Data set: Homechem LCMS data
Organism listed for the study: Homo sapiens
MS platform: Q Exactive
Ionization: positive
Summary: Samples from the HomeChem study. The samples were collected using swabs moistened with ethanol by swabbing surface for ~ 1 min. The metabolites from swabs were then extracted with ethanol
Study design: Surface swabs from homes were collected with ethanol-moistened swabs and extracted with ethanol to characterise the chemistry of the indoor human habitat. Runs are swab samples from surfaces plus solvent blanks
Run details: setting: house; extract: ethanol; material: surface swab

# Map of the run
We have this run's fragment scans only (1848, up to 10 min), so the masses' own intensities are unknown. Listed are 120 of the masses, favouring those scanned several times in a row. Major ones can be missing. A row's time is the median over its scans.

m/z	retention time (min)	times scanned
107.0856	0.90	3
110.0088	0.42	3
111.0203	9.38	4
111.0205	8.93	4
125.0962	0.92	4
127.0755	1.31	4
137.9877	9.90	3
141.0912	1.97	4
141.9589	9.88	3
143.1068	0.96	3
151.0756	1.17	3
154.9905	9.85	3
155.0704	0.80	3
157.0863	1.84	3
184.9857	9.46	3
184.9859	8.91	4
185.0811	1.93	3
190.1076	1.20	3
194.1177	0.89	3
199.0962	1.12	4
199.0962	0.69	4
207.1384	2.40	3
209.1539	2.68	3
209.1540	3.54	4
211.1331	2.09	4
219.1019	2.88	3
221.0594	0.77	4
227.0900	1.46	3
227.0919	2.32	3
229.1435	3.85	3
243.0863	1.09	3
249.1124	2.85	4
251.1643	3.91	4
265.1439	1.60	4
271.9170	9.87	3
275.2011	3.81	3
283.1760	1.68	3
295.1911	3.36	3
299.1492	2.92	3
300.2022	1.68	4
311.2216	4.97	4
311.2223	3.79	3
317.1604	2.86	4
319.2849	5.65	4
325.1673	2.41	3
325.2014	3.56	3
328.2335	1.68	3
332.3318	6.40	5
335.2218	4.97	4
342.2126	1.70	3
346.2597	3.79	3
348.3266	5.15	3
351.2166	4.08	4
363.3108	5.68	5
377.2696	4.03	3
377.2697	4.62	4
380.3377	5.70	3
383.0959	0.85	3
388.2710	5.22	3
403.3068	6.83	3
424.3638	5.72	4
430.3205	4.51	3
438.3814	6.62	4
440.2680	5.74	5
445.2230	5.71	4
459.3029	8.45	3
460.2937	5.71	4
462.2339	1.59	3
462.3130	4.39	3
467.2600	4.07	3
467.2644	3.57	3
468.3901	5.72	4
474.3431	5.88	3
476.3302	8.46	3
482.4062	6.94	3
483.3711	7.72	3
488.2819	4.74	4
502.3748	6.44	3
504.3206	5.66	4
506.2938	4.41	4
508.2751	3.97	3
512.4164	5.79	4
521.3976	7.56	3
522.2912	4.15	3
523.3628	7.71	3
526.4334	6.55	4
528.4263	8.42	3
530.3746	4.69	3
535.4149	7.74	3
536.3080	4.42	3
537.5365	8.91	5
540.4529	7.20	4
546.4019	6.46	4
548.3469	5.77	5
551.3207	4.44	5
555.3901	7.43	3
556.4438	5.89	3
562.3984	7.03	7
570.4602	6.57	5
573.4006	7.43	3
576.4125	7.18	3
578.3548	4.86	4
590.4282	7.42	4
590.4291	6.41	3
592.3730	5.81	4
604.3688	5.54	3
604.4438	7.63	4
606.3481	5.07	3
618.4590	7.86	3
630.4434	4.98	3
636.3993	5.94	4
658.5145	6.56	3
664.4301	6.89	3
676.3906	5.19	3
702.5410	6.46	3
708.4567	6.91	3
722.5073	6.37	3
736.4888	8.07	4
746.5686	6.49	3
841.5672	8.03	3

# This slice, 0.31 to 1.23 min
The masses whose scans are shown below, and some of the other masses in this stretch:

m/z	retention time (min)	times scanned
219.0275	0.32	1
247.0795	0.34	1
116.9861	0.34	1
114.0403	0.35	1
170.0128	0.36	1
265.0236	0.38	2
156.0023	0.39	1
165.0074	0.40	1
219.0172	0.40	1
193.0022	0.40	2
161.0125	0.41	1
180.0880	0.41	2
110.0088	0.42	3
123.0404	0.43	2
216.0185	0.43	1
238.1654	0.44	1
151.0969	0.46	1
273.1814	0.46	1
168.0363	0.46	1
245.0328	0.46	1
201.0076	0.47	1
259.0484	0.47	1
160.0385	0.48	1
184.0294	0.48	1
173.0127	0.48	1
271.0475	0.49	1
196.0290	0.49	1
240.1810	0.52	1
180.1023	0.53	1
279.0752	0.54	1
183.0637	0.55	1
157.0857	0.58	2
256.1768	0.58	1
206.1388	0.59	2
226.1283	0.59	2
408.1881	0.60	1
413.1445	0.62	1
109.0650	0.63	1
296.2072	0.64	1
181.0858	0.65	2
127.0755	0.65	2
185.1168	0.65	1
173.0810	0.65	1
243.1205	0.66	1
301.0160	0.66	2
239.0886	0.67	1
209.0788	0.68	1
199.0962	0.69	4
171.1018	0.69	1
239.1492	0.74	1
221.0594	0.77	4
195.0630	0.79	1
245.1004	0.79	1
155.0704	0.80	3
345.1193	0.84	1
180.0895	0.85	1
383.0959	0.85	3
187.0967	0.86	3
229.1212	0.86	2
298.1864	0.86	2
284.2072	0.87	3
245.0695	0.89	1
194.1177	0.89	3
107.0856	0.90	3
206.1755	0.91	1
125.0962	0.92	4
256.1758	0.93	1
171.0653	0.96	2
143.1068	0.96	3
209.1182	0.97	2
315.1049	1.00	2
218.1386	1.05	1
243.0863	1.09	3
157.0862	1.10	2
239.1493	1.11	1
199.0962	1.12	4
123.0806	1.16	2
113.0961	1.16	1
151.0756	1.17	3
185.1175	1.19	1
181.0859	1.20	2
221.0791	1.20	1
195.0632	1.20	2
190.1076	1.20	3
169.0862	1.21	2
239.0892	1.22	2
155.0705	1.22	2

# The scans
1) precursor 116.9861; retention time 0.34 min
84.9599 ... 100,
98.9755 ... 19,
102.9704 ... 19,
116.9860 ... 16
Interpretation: Likely inorganic or metal-containing ion.

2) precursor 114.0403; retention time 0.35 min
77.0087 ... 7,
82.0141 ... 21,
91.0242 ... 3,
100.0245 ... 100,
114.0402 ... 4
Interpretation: Reads as magnesium adduct ion (MgC3H8NO2+).

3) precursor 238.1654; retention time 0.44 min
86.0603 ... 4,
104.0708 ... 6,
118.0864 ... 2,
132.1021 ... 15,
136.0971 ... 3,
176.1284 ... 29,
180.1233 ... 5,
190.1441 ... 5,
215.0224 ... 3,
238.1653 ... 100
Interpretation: Composition C10H24NO5+; not identified further.
Peak assignments: 86.0603 C4H8NO+ | 104.0708 C4H10NO2+ | 118.0864 C5H12NO2+ | 132.1021 C6H14NO2+ | 136.0971 C5H14NO3+ | 176.1284 C8H18NO3+ (loss of C2H6O2) | 180.1233 C7H18NO4+ (loss of C3H6O) | 190.1441 C9H20NO3+ (loss of CH4O2) | 238.1653 C10H24NO5+ (precursor)

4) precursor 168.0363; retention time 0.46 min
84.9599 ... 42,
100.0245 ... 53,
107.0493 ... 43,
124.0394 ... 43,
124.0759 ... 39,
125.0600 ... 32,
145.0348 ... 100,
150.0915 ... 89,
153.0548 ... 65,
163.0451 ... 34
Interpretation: By mass alone: 107.0493 C7H7O+.

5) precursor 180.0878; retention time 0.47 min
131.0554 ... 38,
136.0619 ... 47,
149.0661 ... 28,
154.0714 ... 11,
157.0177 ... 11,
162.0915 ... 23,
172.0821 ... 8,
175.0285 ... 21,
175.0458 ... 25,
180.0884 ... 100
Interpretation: Ion formula probably C6H14NO5+. This scan alone may not settle the call.

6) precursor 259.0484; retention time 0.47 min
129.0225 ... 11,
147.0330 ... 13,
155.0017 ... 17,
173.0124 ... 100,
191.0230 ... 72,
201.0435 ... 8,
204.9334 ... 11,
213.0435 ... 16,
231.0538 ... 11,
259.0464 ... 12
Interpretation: Reads as calcium adduct ion (CaC8H12N4O2Na+).

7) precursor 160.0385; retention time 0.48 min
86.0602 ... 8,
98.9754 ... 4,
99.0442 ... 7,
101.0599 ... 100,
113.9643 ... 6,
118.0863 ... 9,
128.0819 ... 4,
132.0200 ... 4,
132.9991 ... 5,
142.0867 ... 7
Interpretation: By mass alone: 99.0442 C5H7O2+, 86.0602 C4H8NO+.

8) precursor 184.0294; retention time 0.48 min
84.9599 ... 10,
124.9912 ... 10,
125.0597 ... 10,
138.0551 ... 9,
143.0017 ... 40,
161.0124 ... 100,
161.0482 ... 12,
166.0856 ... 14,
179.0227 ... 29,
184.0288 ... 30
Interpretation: By mass alone: 138.0551 C7H8NO2+.

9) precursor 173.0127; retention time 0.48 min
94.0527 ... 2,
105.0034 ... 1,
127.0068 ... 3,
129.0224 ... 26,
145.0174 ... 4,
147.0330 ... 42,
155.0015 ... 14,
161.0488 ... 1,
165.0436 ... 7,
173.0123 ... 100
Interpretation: Reads as calcium adduct ion (CaC5H9O4+).

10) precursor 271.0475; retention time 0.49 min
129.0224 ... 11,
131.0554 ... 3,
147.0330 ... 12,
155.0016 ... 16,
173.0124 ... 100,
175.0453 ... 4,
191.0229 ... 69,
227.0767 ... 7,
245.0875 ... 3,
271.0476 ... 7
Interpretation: Likely metal adduct ion.

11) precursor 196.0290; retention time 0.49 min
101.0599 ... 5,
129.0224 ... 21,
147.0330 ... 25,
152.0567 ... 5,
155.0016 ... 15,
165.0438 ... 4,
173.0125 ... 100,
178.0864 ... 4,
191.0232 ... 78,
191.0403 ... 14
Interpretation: Reads as calcium adduct ion (CaC7H10NO3+).

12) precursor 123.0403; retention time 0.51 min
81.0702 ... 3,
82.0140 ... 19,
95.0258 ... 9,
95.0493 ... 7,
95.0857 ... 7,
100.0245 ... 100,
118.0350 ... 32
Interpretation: Reads as magnesium adduct ion (MgC4H7N2O+).

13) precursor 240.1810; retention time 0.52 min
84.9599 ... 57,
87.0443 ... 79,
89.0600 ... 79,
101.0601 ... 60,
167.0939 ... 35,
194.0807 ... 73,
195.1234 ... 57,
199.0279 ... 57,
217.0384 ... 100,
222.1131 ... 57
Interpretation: Composition C10H26NO5+; not identified further. This scan alone may not settle the call.

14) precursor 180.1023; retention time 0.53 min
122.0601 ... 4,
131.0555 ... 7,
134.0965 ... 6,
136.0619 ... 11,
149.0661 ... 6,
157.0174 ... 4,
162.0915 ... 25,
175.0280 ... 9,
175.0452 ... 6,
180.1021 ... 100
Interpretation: Composition C10H14NO2+; not identified further.

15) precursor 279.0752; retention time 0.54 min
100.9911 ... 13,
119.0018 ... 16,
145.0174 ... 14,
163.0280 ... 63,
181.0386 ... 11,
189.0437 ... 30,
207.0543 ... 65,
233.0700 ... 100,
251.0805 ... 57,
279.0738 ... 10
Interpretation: Likely metal adduct ion.

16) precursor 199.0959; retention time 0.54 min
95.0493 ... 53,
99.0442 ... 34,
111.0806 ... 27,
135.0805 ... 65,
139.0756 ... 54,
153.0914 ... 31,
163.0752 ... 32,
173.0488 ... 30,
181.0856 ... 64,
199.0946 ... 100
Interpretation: Precursor loses H2O to 181.0856, 2 H2O to 163.0752, C2H4O2 to 139.0756, CH2O2 + H2O to 135.0805. Tentative formulas, best first: C10H15O4+, score 0.85. Top candidate: [M+H]+ of C10H14O4. Assuming C10H15O4+: assigned product ions: 181.0856 C10H13O3+, 163.0752 C10H11O2+, 153.0914 C9H13O2+, 139.0756 C8H11O2+, 135.0805 C9H11O+, 111.0806 C7H11O+, 99.0442 C5H7O2+, 95.0493 C6H7O+.

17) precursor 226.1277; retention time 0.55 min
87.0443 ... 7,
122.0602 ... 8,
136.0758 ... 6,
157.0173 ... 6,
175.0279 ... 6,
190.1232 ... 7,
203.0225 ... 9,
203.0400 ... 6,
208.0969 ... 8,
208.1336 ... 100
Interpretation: By mass alone: 136.0758 C8H10NO+, 122.0602 C7H8NO+.

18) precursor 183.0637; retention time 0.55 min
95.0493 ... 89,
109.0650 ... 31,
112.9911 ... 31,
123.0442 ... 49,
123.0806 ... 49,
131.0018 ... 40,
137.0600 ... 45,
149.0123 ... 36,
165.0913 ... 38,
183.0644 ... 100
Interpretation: By mass alone: 123.0806 C8H11O+, 123.0442 C7H7O2+, 109.0650 C7H9O+, 95.0493 C6H7O+.

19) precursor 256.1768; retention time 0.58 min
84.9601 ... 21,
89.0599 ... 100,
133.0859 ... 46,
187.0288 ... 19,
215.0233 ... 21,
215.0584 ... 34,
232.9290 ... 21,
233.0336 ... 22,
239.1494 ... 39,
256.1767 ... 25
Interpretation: Tentatively pentaethylene glycol, OCCOCCOCCOCCOCCO (C10H22O6, [M+NH4]+).

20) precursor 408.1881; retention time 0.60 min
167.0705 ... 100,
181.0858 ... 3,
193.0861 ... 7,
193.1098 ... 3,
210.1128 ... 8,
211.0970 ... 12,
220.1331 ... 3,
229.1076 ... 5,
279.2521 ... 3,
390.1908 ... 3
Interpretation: Ion formula probably C17H30NO10+.
Peak assignments: 167.0705 C9H11O3+ | 193.0861 C11H13O3+ | 210.1128 C11H16NO3+ | 211.0970 C11H15O4+ | 229.1076 C11H17O5+
Chance of each structure for C17H26O10 [M+NH4]+: COc1cc(CC(O)CO)cc(OC)c1OC1OC(CO)C(O)C(O)C1O (21%) | other (79%)

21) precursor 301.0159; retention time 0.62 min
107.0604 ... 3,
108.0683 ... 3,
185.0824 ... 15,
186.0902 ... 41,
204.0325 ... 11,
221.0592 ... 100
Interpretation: Precursor loses SO3 to 221.0592. Tentative formulas, best first: C10H10ClN4O3S+, score 0.36.

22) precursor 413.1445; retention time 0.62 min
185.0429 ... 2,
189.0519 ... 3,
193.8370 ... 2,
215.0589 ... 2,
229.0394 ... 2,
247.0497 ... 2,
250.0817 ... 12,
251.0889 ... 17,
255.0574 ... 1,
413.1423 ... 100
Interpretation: [M+Na]+ of C17H26O10; a weak lead is COc1cc(CC(O)CO)cc(OC)c1OC1OC(CO)C(O)C(O)C1O or something close to it.
Peak assignments: 185.0429 C6H10NaO5+ | 189.0519 C9H10NaO3+ | 250.0817 C11H15NaO5+• | 251.0889 C11H16NaO5+ | 413.1423 C17H26NaO10+ (precursor)

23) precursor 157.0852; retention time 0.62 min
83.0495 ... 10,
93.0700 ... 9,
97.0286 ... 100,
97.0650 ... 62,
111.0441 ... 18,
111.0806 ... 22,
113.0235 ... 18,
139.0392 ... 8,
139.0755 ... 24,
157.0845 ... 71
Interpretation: Precursor loses H2O to 139.0755, CH2O2 to 111.0806, C2H6O to 111.0441, C2H4O2 to 97.0650. By mass alone: 113.0235 C5H5O3+, 111.0806 C7H11O+, 111.0441 C6H7O2+, 97.0650 C6H9O+, 97.0286 C5H5O2+, 93.0700 C7H9+, 83.0495 C5H7O+.

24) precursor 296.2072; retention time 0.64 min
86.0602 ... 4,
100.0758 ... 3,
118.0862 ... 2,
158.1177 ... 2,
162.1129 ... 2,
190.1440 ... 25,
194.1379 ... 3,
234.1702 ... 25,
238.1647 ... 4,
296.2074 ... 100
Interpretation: Ion formula probably C13H30NO6+.
Peak assignments: 86.0602 C4H8NO+ | 100.0758 C5H10NO+ | 118.0862 C5H12NO2+ | 158.1177 C8H16NO2+ | 162.1129 C7H16NO3+ | 190.1440 C9H20NO3+ | 234.1702 C11H24NO4+ (loss of C2H6O2) | 238.1647 C10H24NO5+ (loss of C3H6O) | 296.2074 C13H30NO6+ (precursor)
Chance of each structure for C13H29NO6 [M+H]+: 2-[3-[bis[2-(2-hydroxyethoxy)ethyl]amino]propoxy]ethanol, OCCOCCCN(CCOCCO)CCOCCO (15%) | other (85%)

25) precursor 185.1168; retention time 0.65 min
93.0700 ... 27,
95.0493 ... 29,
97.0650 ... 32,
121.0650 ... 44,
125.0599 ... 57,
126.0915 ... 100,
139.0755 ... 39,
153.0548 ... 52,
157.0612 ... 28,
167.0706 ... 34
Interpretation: Ion formula probably C10H17O3+. This scan alone may not settle the call.
Peak assignments: 93.0700 C7H9+ (loss of C3H8O3) | 95.0493 C6H7O+ (loss of C4H10O2) | 97.0650 C6H9O+ (loss of C4H8O2) | 121.0650 C8H9O+ | 125.0599 C7H9O2+ (loss of C3H8O) | 139.0755 C8H11O2+ (loss of C2H6O)

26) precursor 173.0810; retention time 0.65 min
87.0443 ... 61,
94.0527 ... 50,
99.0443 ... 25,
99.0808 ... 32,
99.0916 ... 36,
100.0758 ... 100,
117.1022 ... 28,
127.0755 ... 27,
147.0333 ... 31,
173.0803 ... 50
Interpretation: Possibly a dimer of the ion at 87.0443. Precursor loses CH2O2 to 127.0755, C2H2O3 to 99.0808. By mass alone: 127.0755 C7H11O2+, 100.0758 C5H10NO+, 99.0916 C5H11N2+, 99.0808 C6H11O+, 99.0443 C5H7O2+, 87.0443 C4H7O2+.

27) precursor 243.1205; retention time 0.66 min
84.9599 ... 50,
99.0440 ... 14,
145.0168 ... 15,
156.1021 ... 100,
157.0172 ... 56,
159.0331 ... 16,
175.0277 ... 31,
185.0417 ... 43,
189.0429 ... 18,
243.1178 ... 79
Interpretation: Ion formula probably C10H20NaO5+. This ion alone may not settle the call.

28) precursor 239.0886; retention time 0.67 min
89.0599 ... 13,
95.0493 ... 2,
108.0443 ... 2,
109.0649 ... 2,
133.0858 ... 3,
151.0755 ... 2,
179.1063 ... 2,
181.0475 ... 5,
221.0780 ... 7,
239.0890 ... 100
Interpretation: Ion C10H16NaO5+, likely [M+Na]+ of C10H16O5; structure open. This scan alone may not settle the call.
Peak assignments: 89.0599 C4H9O2+ | 95.0493 C6H7O+ | 109.0649 C7H9O+ | 133.0858 C6H13O3+ | 151.0755 C9H11O2+ | 181.0475 C7H10NaO4+ (loss of C3H6O) | 221.0780 C10H14NaO4+ (loss of H2O) | 239.0890 C10H16NaO5+ (precursor)

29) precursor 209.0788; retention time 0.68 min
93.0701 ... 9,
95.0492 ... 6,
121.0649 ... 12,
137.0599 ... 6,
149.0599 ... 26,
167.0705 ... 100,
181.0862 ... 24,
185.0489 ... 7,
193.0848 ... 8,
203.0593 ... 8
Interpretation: Composition C9H14NaO4+; not identified further. This ion alone may not settle the call.
Peak assignments: 93.0701 C7H9+ | 95.0492 C6H7O+ | 121.0649 C8H9O+ | 137.0599 C8H9O2+ | 149.0599 C9H9O2+ | 167.0705 C9H11O3+

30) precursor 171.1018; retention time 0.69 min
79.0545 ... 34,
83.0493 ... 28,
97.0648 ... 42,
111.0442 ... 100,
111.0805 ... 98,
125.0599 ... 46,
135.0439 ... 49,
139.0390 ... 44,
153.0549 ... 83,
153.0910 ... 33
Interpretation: Ion C9H15O3+, likely [M+H]+ of C9H14O3; structure open.
Peak assignments: 79.0545 C6H7+ (loss of C3H8O3) | 83.0493 C5H7O+ (loss of C4H8O2) | 97.0648 C6H9O+ (loss of C3H6O2) | 111.0442 C6H7O2+ (loss of C3H8O) | 111.0805 C7H11O+ (loss of C2H4O2) | 125.0599 C7H9O2+ (loss of C2H6O) | 153.0910 C9H13O2+ (loss of H2O)

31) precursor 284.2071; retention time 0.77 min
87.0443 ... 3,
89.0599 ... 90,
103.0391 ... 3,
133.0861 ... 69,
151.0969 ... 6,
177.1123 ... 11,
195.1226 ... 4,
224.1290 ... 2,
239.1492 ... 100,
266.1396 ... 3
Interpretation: Tentatively 3,6,9,12,15-Pentaoxaheptadecan-1-ol, CCOCCOCCOCCOCCOCCO (C12H26O6, [M+NH4]+). Class: Organooxygen compounds.
Peak assignments: 89.0599 C4H9O2+ | 133.0861 C6H13O3+ | 151.0969 C6H15O4+ | 195.1226 C8H19O5+ (loss of C4H11NO) | 239.1492 C10H23O6+ (loss of C2H7N)
Chance of each structure for C12H26O6 [M+NH4]+: 3,6,9,12,15-Pentaoxaheptadecan-1-ol, CCOCCOCCOCCOCCOCCO (55%) | other (45%)

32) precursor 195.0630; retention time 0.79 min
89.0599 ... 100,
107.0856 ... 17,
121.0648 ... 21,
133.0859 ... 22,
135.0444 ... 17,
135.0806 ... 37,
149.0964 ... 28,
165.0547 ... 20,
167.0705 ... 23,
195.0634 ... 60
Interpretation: Composition C8H12NaO4+; not identified further. This ion alone may not settle the call.
Peak assignments: 89.0599 C4H9O2+ | 121.0648 C8H9O+ | 135.0444 C8H7O2+ | 195.0634 C8H12NaO4+ (precursor)

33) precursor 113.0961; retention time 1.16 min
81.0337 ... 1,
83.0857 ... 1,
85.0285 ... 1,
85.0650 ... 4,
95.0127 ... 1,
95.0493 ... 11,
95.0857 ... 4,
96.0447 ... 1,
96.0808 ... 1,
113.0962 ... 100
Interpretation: Ion C7H13O+, likely [M+H]+ of C7H12O; structure open.

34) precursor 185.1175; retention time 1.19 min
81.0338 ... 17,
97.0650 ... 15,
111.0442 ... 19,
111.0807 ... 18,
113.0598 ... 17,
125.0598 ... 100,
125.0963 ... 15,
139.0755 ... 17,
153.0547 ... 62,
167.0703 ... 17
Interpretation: Ion C10H17O3+, likely [M+H]+ of C10H16O3; structure open.
Peak assignments: 81.0338 C5H5O+ | 97.0650 C6H9O+ (loss of C4H8O2) | 111.0442 C6H7O2+ (loss of C4H10O) | 111.0807 C7H11O+ (loss of C3H6O2) | 113.0598 C6H9O2+ (loss of C4H8O) | 125.0598 C7H9O2+ (loss of C3H8O) | 125.0963 C8H13O+ (loss of C2H4O2) | 139.0755 C8H11O2+ (loss of C2H6O)

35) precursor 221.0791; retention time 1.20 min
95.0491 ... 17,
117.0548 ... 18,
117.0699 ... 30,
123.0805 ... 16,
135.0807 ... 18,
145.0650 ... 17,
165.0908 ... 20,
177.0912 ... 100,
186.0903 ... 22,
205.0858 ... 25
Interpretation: Ion C10H14NaO4+, likely [M+Na]+ of C10H14O4; structure open. This scan alone may not settle the call.
Peak assignments: 95.0491 C6H7O+ | 117.0548 C5H9O3+ | 117.0699 C9H9+ | 123.0805 C8H11O+ (loss of C2H3NaO3) | 135.0807 C9H11O+ (loss of CH3NaO3) | 145.0650 C10H9O+

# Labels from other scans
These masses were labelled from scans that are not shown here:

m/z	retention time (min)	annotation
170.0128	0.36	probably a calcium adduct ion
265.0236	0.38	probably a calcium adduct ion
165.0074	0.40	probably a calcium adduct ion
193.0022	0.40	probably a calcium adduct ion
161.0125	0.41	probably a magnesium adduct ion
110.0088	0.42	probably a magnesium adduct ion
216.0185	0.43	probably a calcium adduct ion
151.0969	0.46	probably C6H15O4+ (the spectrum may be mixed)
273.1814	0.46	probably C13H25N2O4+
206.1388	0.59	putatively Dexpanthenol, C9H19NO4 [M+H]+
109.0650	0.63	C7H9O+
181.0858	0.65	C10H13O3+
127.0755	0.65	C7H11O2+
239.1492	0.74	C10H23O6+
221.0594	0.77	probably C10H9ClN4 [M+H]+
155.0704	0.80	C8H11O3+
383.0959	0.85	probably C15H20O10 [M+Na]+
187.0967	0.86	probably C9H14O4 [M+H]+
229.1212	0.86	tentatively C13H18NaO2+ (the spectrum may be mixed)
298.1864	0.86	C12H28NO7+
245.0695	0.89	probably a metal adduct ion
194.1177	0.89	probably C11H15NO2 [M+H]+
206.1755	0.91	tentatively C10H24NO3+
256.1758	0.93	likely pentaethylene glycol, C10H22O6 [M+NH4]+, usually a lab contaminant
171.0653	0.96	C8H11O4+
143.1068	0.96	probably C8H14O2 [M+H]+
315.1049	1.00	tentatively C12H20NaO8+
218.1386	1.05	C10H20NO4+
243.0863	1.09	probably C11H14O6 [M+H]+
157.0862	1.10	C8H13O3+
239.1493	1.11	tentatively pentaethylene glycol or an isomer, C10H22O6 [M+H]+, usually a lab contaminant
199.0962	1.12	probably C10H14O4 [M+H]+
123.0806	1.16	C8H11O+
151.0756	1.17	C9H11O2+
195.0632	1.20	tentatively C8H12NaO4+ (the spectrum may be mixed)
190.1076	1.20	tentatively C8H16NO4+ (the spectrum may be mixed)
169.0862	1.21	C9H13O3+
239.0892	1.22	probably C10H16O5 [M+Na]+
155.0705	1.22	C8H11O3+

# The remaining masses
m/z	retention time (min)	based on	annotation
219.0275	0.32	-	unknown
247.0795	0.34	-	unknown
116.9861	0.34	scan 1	probably an inorganic or metal-containing ion
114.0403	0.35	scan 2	probably a magnesium adduct ion
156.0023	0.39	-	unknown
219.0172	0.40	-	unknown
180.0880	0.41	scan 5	tentatively C6H14NO5+
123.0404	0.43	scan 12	probably a magnesium adduct ion
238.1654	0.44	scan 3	C10H24NO5+
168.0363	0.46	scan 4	unknown
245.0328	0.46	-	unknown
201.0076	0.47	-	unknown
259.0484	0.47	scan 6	probably a calcium adduct ion
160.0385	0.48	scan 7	unknown
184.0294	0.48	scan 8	unknown
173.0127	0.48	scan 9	probably a calcium adduct ion
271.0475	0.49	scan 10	probably a metal adduct ion
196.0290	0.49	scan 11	probably a calcium adduct ion
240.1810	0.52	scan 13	probably C10H26NO5+
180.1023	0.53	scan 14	probably C10H14NO2+
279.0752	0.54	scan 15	probably a metal adduct ion
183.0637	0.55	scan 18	unknown
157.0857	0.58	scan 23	unknown
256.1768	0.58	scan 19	tentatively pentaethylene glycol, C10H22O6 [M+NH4]+, usually a lab contaminant
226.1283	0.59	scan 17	unknown
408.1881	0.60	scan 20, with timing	probably [M+NH4]+ of the molecule that gives 413.1445 (tentatively COc1cc(CC(O)CO)cc(OC)c1OC1OC(CO)C(O)C(O)C1O or an isomer)
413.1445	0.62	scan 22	tentatively COc1cc(CC(O)CO)cc(OC)c1OC1OC(CO)C(O)C(O)C1O or an isomer, C17H26O10 [M+Na]+
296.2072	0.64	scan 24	tentatively C13H30NO6+
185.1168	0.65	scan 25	tentatively C10H17O3+
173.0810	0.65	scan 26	unknown
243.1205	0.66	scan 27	tentatively C10H20NaO5+
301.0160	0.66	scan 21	unknown
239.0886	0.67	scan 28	probably C10H16O5 [M+Na]+
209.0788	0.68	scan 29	probably C9H14NaO4+
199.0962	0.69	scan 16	unknown
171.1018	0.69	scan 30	probably C9H14O3 [M+H]+
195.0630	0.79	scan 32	probably C8H12NaO4+
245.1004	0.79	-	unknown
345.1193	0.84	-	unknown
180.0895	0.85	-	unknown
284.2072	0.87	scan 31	tentatively 3,6,9,12,15-Pentaoxaheptadecan-1-ol, C12H26O6 [M+NH4]+, usually a lab contaminant
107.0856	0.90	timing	probably [M+H-2H2O]+ of the molecule that gives 143.1068 (C8H14O2)
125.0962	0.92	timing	probably [M+H-H2O]+ of the molecule that gives 143.1068 (C8H14O2)
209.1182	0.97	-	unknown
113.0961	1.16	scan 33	probably C7H12O [M+H]+
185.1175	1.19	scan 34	probably C10H16O3 [M+H]+
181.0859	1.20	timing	probably [M+H-H2O]+ of the molecule that gives 199.0962 (C10H14O4)
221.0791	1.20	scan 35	probably C10H14O4 [M+Na]+

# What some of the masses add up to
- At 0.62 min, 2 masses probably come from one molecule, tentatively COc1cc(CC(O)CO)cc(OC)c1OC1OC(CO)C(O)C(O)C1O or an isomer (C17H26O10): 413.1445 [M+Na]+ and 408.1881 [M+NH4]+.
- At 0.96 min, 3 masses probably come from one molecule, C8H14O2: 143.1068 [M+H]+, 125.0962 [M+H-H2O]+ and 107.0856 [M+H-2H2O]+.
- At 1.12 min, 2 masses probably come from one molecule, C10H14O4: 199.0962 [M+H]+ and 181.0859 [M+H-H2O]+.